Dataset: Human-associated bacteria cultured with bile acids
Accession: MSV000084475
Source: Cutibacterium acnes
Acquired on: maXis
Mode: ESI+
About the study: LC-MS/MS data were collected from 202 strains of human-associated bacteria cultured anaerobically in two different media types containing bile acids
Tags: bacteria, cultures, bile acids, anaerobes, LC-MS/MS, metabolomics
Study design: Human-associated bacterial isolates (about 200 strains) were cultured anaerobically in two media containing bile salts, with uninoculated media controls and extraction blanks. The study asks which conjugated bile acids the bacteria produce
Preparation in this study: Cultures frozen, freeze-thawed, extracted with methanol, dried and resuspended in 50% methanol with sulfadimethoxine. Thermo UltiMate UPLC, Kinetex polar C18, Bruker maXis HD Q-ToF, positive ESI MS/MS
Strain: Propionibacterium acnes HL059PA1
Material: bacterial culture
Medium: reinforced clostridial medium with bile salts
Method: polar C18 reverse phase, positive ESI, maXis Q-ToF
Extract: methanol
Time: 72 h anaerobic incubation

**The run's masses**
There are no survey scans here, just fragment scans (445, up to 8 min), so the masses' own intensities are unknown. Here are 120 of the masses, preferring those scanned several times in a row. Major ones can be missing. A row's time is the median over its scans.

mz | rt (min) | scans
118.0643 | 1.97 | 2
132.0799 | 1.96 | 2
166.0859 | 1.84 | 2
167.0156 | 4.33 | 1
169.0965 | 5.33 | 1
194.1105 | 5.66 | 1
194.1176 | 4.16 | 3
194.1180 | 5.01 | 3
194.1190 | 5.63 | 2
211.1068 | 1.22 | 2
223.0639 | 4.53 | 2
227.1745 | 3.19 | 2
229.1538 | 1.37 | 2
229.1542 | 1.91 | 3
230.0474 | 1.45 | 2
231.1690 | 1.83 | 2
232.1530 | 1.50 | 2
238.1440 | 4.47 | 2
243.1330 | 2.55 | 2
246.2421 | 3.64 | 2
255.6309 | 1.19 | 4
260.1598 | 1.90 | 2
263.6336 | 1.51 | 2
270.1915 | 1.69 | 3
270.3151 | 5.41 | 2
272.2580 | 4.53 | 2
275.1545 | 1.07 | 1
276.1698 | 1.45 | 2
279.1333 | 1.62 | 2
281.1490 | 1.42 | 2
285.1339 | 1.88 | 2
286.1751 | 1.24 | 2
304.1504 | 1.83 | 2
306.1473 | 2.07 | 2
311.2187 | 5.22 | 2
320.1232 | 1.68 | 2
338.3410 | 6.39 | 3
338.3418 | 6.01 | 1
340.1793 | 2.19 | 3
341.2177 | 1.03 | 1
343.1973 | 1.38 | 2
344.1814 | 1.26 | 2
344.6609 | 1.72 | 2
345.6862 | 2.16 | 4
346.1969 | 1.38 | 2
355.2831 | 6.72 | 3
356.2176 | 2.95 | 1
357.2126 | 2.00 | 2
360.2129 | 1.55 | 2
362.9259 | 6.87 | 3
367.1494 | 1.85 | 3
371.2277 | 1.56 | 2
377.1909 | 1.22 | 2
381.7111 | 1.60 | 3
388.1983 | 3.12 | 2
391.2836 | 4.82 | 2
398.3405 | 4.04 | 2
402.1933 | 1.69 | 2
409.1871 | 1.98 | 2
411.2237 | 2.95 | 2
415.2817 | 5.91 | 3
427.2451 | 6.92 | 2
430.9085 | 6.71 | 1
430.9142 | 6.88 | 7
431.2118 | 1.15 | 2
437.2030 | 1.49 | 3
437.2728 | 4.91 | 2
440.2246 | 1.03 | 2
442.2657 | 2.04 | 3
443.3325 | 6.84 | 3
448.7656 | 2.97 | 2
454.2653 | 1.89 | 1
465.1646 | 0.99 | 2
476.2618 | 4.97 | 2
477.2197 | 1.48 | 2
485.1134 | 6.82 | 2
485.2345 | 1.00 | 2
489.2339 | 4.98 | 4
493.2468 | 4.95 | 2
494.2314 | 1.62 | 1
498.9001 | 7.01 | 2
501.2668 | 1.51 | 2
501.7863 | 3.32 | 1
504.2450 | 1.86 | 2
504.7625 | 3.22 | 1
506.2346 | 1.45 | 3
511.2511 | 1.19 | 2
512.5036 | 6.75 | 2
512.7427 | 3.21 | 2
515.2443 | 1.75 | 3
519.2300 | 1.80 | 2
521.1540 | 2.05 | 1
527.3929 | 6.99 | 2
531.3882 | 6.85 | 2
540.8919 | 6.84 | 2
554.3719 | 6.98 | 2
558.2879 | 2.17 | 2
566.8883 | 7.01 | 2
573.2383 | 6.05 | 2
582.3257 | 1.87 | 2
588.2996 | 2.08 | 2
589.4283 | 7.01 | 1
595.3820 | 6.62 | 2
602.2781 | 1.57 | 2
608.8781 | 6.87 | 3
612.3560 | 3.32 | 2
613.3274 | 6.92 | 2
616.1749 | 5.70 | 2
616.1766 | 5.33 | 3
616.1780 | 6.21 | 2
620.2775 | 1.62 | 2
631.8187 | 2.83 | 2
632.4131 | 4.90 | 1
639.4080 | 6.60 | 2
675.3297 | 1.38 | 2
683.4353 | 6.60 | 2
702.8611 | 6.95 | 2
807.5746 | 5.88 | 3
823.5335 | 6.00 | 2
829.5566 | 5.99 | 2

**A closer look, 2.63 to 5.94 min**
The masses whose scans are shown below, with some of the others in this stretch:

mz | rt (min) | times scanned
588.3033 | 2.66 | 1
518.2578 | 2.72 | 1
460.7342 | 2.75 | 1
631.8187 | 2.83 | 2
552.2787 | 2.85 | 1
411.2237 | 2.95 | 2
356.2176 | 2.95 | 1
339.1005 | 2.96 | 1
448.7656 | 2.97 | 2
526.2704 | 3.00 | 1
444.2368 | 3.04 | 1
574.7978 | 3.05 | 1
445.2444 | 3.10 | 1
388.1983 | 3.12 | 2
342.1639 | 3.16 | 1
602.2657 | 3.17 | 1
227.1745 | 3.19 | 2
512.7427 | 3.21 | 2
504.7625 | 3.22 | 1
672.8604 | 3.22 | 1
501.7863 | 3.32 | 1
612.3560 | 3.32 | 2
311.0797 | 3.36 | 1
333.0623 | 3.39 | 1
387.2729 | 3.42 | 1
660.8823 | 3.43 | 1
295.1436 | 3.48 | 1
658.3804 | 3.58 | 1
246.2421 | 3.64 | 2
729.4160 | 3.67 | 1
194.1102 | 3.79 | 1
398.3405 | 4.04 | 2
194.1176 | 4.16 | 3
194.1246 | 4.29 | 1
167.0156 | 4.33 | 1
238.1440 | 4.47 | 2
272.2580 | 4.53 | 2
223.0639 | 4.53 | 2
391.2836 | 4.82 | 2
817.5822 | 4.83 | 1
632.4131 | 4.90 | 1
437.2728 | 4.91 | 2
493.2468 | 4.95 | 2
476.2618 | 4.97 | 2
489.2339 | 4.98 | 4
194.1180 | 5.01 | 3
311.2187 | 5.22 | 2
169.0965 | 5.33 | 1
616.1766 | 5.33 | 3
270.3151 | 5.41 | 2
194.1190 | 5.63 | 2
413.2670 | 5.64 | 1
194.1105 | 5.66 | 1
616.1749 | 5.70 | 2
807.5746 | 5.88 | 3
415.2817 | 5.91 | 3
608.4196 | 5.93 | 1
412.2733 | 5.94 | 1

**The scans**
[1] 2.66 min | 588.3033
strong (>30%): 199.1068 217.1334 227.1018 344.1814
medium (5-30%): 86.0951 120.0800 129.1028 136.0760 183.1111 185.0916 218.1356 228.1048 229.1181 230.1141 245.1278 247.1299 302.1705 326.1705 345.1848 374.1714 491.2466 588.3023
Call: Likely formula C29H41N5O8 ([M+H]+, ion C29H42N5O8+).
Ranked candidates for C29H41N5O8 [M+H]+: 0.18 CC(C)C(NC(=O)C(CCC(=O)O)NC(=O)C1CCCN1C(=O)C(Cc1ccccc1)NC(=O)C1CCCN1)C(=O)O (in silico); 0.03 CC(C)C(NC(=O)C(CCC(=O)O)NC(=O)C1CCCN1C(=O)C1CCCN1C(=O)C(N)Cc1ccccc1)C(=O)O (in silico); 0.79 other
Peak formulas, by exact mass: m/z 120.0800 C8H10N+; m/z 129.1028 C6H13N2O+; m/z 136.0760 C8H10NO+; m/z 185.0916 C8H13N2O3+; m/z 199.1068 C9H15N2O3+; m/z 217.1334 C13H17N2O+; m/z 227.1018 C10H15N2O4+; m/z 229.1181 C10H17N2O4+; m/z 230.1141 C9H16N3O4+; m/z 245.1278 C14H17N2O2+; m/z 247.1299 C10H19N2O5+; m/z 302.1705 C13H24N3O5+; m/z 326.1705 C15H24N3O5+; m/z 344.1814 C15H26N3O6+; m/z 374.1714 C19H24N3O5+; m/z 588.3023 precursor

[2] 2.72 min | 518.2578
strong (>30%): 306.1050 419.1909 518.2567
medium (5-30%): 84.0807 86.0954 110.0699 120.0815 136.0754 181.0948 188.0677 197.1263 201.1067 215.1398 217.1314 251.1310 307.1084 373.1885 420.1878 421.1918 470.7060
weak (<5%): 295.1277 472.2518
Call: Likely formula C23H37N5O7 ([M+Na]+, ion C23H37N5NaO7+).
Peak formulas, by exact mass: m/z 84.0807 C5H10N+; m/z 120.0815 C8H10N+; m/z 136.0754 C8H10NO+; m/z 181.0948 C7H14N2NaO2+; m/z 197.1263 C8H18N2NaO2+; m/z 217.1314 C11H18N2NaO+; m/z 472.2518 C22H35N5NaO5+ (loss of CH2O2); m/z 518.2567 precursor

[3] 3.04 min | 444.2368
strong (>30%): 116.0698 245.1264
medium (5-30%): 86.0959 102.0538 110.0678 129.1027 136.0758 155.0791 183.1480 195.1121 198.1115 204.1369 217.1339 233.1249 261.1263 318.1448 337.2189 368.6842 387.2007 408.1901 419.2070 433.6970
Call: Small ions: 136.0758 C8H10NO+, 129.1027 C6H13N2O+, 116.0698 C5H10NO2+, 86.0959 C5H12N+. Often a marker: 136.0758 (tyrosine immonium), 86.0959 (leucine or isoleucine immonium); isomers are possible. Formula candidates: C24H31N5NaO2+ 0.09. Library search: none.

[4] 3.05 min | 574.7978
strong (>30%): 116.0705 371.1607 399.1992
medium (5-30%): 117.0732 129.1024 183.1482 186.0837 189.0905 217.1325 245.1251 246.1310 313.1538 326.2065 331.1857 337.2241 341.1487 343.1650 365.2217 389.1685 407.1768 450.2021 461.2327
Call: Small ions: 129.1024 C6H13N2O+, 116.0705 C5H10NO2+. No confident formula. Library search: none.

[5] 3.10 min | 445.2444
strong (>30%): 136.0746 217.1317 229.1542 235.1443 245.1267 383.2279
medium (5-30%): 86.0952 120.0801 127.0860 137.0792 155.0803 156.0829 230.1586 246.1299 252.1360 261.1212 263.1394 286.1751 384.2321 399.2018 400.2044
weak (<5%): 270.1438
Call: Losses from the precursor: C2H6O to 399.2018. Small ions: 120.0801 C8H10N+. No confident formula. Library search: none.

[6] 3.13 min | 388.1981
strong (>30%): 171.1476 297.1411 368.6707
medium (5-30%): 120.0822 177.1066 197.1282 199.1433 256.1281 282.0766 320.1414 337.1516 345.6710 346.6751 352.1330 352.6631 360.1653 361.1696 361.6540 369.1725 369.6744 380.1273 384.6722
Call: Losses from the precursor: C2H4 to 360.1653. No confident formula. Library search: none.

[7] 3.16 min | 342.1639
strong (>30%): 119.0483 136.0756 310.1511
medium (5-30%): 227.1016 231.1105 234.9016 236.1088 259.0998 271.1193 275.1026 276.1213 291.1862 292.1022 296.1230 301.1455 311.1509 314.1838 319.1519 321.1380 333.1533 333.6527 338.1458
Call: Losses from the precursor: C2H6O to 296.1230. No confident formula. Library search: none.

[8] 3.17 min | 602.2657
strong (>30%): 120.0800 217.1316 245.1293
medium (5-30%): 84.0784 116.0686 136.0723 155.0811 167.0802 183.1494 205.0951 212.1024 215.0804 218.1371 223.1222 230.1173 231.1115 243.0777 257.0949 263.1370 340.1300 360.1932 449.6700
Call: Likely formula C29H39N5O7S ([M+H]+, ion C29H40N5O7S+). This scan alone may not settle the call.
Ranked candidates for C29H39N5O7S [M+H]+: 0.18 CSCCC(NC(=O)C1CCC(=O)N1)C(=O)N1CCCC1C(=O)NC(Cc1ccccc1)C(=O)N1CCCC1C(=O)O (in silico); 0.82 other
Peak formulas, by exact mass: m/z 120.0800 C8H10N+; m/z 136.0723 C3H10N3O3+; m/z 155.0811 C7H11N2O2+; m/z 167.0802 C6H9N5O+•; m/z 183.1494 C10H19N2O+; m/z 212.1024 C9H14N3O3+; m/z 230.1173 C14H16NO2+; m/z 243.0777 C13H11N2O3+; m/z 245.1293 C14H17N2O2+

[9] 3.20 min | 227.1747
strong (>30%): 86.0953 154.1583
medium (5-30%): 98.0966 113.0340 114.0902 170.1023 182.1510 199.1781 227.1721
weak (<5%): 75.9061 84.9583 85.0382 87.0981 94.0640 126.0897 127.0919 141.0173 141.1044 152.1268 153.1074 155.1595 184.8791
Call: The ion is C12H23N2O2+. This scan alone may not settle the call.

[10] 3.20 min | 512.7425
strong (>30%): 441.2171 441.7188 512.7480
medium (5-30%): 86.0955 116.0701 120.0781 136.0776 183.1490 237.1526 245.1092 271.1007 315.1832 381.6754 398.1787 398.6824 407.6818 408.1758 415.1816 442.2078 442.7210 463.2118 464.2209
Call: Small ions: 116.0701 C5H10NO2+, 86.0955 C5H12N+. No confident formula. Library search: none.

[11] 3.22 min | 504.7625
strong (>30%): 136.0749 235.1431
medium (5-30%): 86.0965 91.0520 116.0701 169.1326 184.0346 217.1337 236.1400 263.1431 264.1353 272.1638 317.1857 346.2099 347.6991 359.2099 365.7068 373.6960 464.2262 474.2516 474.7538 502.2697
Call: Small ions: 116.0701 C5H10NO2+, 86.0965 C5H12N+. Often a marker: 86.0965 (leucine or isoleucine immonium); isomers are possible. No confident formula. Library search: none.

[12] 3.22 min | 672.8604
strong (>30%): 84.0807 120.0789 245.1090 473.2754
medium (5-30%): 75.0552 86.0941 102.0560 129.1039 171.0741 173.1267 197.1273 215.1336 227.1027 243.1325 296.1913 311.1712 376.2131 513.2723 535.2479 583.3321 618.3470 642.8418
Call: Small ions: 84.0807 C5H10N+, 75.0552 C2H7N2O+. Often a marker: 84.0807 (lysine or pipecolate immonium); isomers are possible. No confident formula. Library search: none.

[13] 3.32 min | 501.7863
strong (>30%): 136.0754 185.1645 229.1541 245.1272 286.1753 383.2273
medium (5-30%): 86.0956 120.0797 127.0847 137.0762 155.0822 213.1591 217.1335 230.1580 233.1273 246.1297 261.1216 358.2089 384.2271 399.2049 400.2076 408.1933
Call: Small ions: 86.0956 C5H12N+. Often a marker: 86.0956 (leucine or isoleucine immonium); isomers are possible. No confident formula. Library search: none.

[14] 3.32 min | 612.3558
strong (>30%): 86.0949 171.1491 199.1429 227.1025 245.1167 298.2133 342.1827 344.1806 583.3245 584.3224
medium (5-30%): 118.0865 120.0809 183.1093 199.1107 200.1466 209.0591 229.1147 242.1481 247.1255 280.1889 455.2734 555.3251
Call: Losses from the precursor: C2H4 to 584.3224. Small ions: 120.0809 C8H10N+, 118.0865 C5H12NO2+. Often a marker: 120.0809 (phenylalanine immonium); isomers are possible. No confident formula. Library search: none.

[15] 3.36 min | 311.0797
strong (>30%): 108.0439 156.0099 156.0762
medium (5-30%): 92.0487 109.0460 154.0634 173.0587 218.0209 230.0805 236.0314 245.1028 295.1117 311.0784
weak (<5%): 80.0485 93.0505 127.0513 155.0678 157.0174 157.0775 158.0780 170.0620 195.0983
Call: C12H14N4O4S, [M+H]+: Sulfadimethoxine or an isomer (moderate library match). COc1cc(NS(=O)(=O)c2ccc(N)cc2)nc(OC)n1 Ambiguous: Sulfadoxine (COc1ncnc(NS(=O)(=O)c2ccc(N)cc2)c1OC) fits too.
Peak formulas, by exact mass: m/z 80.0485 C5H6N+; m/z 92.0487 C6H6N+; m/z 108.0439 C6H6NO+; m/z 156.0099 C4H4N4OS+•; m/z 156.0762 C6H10N3O2+; m/z 245.1028 C12H13N4O2+ (loss of H2O2S); m/z 311.0784 precursor

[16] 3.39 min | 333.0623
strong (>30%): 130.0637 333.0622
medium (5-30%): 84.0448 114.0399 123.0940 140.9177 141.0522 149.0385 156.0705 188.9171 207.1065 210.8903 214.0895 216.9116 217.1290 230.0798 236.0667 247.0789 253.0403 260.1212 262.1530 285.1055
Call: Elutes with scan 15, and the two masses fit one molecule, C12H14N4O4S, as [M+H]+ there and [M+Na]+ here. That would make the ion C12H14N4NaO4S+.

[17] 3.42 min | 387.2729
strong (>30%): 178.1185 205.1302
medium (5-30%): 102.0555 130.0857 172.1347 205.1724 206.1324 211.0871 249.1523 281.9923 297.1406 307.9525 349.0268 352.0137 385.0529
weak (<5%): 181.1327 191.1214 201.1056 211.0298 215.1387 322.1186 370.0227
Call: Tentative composition C20H36N4NaO2+. This scan alone may not settle the call.
Peak formulas, by exact mass: m/z 102.0555 C4H8NO2+; m/z 130.0857 C6H12NO2+; m/z 181.1327 C10H17N2O+; m/z 205.1302 C10H18N2NaO+

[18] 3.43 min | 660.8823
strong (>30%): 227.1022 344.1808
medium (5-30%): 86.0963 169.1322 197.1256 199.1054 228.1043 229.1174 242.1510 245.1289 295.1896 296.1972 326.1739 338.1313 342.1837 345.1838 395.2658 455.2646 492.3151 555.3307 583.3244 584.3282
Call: Small ions: 86.0963 C5H12N+. Often a marker: 86.0963 (leucine or isoleucine immonium); isomers are possible. No confident formula. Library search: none.

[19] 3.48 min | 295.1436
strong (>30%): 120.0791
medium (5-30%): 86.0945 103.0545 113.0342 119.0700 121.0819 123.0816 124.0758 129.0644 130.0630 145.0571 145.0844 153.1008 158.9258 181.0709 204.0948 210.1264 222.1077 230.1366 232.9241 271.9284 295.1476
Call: Tentative composition C18H19N2O2+. This scan alone may not settle the call. Much of the strong signal is not assigned to this ion.

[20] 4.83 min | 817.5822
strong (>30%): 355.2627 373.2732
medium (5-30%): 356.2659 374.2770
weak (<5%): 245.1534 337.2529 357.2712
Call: The ion is C48H81O10+. Class: Steroids and steroid derivatives.
Peak formulas, by exact mass: m/z 337.2529 C24H33O+; m/z 355.2627 C24H35O2+; m/z 373.2732 C24H37O3+

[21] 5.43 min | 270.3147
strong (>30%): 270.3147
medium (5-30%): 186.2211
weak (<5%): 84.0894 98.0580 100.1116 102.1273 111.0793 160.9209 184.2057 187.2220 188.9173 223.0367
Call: The ion is C18H40N+.
Peak formulas, by exact mass: m/z 100.1116 C6H14N+; m/z 102.1273 C6H16N+; m/z 184.2057 C12H26N+ (loss of C6H14); m/z 186.2211 C12H28N+ (loss of C6H12); m/z 270.3147 precursor

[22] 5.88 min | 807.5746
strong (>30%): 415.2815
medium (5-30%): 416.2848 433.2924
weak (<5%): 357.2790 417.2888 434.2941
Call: The ion is C48H80NaO8+.
Peak formulas, by exact mass: m/z 357.2790 C24H37O2+; m/z 415.2815 C24H40NaO4+

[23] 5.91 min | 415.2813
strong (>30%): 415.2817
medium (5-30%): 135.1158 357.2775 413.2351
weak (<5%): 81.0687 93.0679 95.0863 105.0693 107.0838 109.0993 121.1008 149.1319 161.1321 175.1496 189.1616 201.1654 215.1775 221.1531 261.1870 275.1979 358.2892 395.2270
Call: The ion is C24H40NaO4+. Class: Steroids and steroid derivatives. May be an in-source fragment.
Peak formulas, by exact mass: m/z 95.0863 C7H11+; m/z 105.0693 C8H9+; m/z 121.1008 C9H13+; m/z 135.1158 C10H15+; m/z 149.1319 C11H17+; m/z 161.1321 C12H17+; m/z 221.1531 C14H21O2+; m/z 275.1979 C16H28NaO2+; m/z 415.2817 precursor

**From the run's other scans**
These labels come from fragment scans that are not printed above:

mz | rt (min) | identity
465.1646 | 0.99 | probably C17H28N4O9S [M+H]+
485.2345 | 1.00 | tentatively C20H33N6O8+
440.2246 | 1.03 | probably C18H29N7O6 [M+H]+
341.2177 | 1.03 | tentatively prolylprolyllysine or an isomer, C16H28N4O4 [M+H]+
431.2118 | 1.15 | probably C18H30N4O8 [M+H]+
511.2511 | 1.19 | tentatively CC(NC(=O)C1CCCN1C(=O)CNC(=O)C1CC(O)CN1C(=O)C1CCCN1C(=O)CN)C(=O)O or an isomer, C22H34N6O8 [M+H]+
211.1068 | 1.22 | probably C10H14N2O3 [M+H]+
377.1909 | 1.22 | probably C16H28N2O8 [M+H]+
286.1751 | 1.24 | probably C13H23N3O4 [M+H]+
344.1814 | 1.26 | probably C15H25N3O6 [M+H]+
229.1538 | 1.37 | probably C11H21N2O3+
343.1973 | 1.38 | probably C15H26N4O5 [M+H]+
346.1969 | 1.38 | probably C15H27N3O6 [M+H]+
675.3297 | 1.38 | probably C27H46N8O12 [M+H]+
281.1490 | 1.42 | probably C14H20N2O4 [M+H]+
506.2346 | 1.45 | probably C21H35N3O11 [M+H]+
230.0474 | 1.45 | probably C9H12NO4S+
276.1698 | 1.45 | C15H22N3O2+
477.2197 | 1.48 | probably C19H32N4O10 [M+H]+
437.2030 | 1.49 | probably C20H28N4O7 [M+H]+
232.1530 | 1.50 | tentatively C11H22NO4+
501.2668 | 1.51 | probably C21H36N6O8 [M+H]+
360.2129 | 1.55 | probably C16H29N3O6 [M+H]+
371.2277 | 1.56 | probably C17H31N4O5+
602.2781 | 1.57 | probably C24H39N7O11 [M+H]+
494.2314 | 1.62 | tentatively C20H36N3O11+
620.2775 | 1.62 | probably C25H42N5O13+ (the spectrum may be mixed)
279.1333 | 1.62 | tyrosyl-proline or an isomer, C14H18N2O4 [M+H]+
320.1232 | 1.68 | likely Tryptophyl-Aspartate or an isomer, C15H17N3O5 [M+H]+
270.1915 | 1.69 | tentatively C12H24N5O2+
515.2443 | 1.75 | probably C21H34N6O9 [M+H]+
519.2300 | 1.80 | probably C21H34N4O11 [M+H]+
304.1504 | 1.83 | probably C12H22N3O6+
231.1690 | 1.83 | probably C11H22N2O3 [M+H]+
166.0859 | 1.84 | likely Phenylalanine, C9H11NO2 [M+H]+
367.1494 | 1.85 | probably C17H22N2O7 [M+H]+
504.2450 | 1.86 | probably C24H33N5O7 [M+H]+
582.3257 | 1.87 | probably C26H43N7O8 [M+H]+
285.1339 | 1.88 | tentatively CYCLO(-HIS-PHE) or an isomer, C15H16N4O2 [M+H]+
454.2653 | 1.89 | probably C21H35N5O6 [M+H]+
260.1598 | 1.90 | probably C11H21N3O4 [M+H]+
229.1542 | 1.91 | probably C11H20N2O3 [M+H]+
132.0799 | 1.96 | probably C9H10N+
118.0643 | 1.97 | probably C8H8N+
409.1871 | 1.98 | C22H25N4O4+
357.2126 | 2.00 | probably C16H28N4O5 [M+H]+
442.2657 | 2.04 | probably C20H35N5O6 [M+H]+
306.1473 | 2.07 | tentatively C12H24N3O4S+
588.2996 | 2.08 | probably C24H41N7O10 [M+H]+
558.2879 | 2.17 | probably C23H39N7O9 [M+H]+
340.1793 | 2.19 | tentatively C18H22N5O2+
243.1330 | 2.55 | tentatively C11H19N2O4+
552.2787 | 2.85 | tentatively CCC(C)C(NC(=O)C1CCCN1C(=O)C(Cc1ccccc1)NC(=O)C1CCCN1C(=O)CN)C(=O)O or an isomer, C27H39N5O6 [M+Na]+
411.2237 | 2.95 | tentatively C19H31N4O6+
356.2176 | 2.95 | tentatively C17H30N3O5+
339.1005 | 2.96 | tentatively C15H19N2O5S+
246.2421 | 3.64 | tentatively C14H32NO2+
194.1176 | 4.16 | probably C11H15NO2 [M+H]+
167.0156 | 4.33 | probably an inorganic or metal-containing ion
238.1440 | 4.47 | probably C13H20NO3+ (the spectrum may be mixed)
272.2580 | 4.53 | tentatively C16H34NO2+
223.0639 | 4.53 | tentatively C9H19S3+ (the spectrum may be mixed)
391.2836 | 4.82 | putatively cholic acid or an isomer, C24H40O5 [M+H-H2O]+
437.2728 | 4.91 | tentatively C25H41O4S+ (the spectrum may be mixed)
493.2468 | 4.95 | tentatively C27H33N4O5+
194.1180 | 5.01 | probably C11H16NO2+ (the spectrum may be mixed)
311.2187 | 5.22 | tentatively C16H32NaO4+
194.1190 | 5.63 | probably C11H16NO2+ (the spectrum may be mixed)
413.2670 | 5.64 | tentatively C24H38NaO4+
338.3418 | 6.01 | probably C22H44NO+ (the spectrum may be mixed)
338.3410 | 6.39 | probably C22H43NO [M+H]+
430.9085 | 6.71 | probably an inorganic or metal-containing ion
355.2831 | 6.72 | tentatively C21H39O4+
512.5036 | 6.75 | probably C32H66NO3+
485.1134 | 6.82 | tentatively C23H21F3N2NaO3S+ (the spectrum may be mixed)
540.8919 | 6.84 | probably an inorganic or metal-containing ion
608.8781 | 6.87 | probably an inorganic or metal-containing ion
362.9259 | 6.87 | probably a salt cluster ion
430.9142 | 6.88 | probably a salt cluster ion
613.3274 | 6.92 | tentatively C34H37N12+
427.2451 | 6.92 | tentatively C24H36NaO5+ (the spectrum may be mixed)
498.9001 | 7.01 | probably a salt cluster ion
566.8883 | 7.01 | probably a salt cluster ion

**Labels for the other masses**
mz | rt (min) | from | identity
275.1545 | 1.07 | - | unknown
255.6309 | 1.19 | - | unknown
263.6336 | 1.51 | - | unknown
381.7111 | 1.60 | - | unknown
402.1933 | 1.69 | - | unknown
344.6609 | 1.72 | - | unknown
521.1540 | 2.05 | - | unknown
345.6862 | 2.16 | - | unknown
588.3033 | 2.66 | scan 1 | probably C29H41N5O8 [M+H]+
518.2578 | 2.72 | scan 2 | probably C23H37N5O7 [M+Na]+
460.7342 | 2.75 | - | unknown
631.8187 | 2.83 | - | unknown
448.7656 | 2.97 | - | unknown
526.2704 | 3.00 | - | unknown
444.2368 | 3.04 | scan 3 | unknown
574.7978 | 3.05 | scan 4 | unknown
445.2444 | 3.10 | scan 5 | unknown
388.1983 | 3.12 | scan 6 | unknown
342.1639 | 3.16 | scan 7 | unknown
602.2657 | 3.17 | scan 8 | probably C29H39N5O7S [M+H]+
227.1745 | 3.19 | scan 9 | probably C12H23N2O2+
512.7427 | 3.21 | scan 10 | unknown
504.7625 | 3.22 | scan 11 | unknown
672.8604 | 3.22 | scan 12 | unknown
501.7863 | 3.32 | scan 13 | unknown
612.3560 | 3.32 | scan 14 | unknown
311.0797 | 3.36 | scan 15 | tentatively Sulfadimethoxine or an isomer, C12H14N4O4S [M+H]+, often an added standard
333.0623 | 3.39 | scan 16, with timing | probably [M+Na]+ of the molecule that gives 311.0797 (tentatively Sulfadimethoxine or an isomer), often an added standard
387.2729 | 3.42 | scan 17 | tentatively C20H36N4NaO2+
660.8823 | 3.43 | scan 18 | unknown
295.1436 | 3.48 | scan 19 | tentatively C18H19N2O2+ (the spectrum may be mixed)
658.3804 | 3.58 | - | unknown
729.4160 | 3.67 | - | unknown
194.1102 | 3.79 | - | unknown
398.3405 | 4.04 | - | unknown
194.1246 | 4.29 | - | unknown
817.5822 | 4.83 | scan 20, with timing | probably [2M+H]+ of the molecule that gives 391.2836 (putatively cholic acid or an isomer)
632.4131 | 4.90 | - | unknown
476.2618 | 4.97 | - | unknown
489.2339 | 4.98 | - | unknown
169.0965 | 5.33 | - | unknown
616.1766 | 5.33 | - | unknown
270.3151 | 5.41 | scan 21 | C18H40N+
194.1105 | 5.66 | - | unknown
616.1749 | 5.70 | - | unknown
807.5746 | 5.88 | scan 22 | C48H80NaO8+
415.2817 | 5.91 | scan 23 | C24H40NaO4+
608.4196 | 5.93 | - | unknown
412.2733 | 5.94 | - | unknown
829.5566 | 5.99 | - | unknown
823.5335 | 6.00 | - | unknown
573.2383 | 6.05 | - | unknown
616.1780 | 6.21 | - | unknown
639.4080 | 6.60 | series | likely an ethoxylated polymer, in a series with steps of C2H4O
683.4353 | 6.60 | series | likely an ethoxylated polymer, in a series with steps of C2H4O
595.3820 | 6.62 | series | likely an ethoxylated polymer, in a series with steps of C2H4O
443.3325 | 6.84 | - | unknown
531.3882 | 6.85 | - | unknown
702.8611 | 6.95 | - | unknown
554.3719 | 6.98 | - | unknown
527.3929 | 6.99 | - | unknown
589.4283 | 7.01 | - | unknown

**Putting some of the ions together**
- At 3.36 min, 2 masses probably come from one molecule, tentatively Sulfadimethoxine or an isomer (C12H14N4O4S), often an added standard: 311.0797 [M+H]+ and 333.0623 [M+Na]+.
- At 4.82 min, 2 masses probably come from one molecule, putatively cholic acid or an isomer (C24H40O5): 391.2836 [M+H-H2O]+ and 817.5822 [2M+H]+.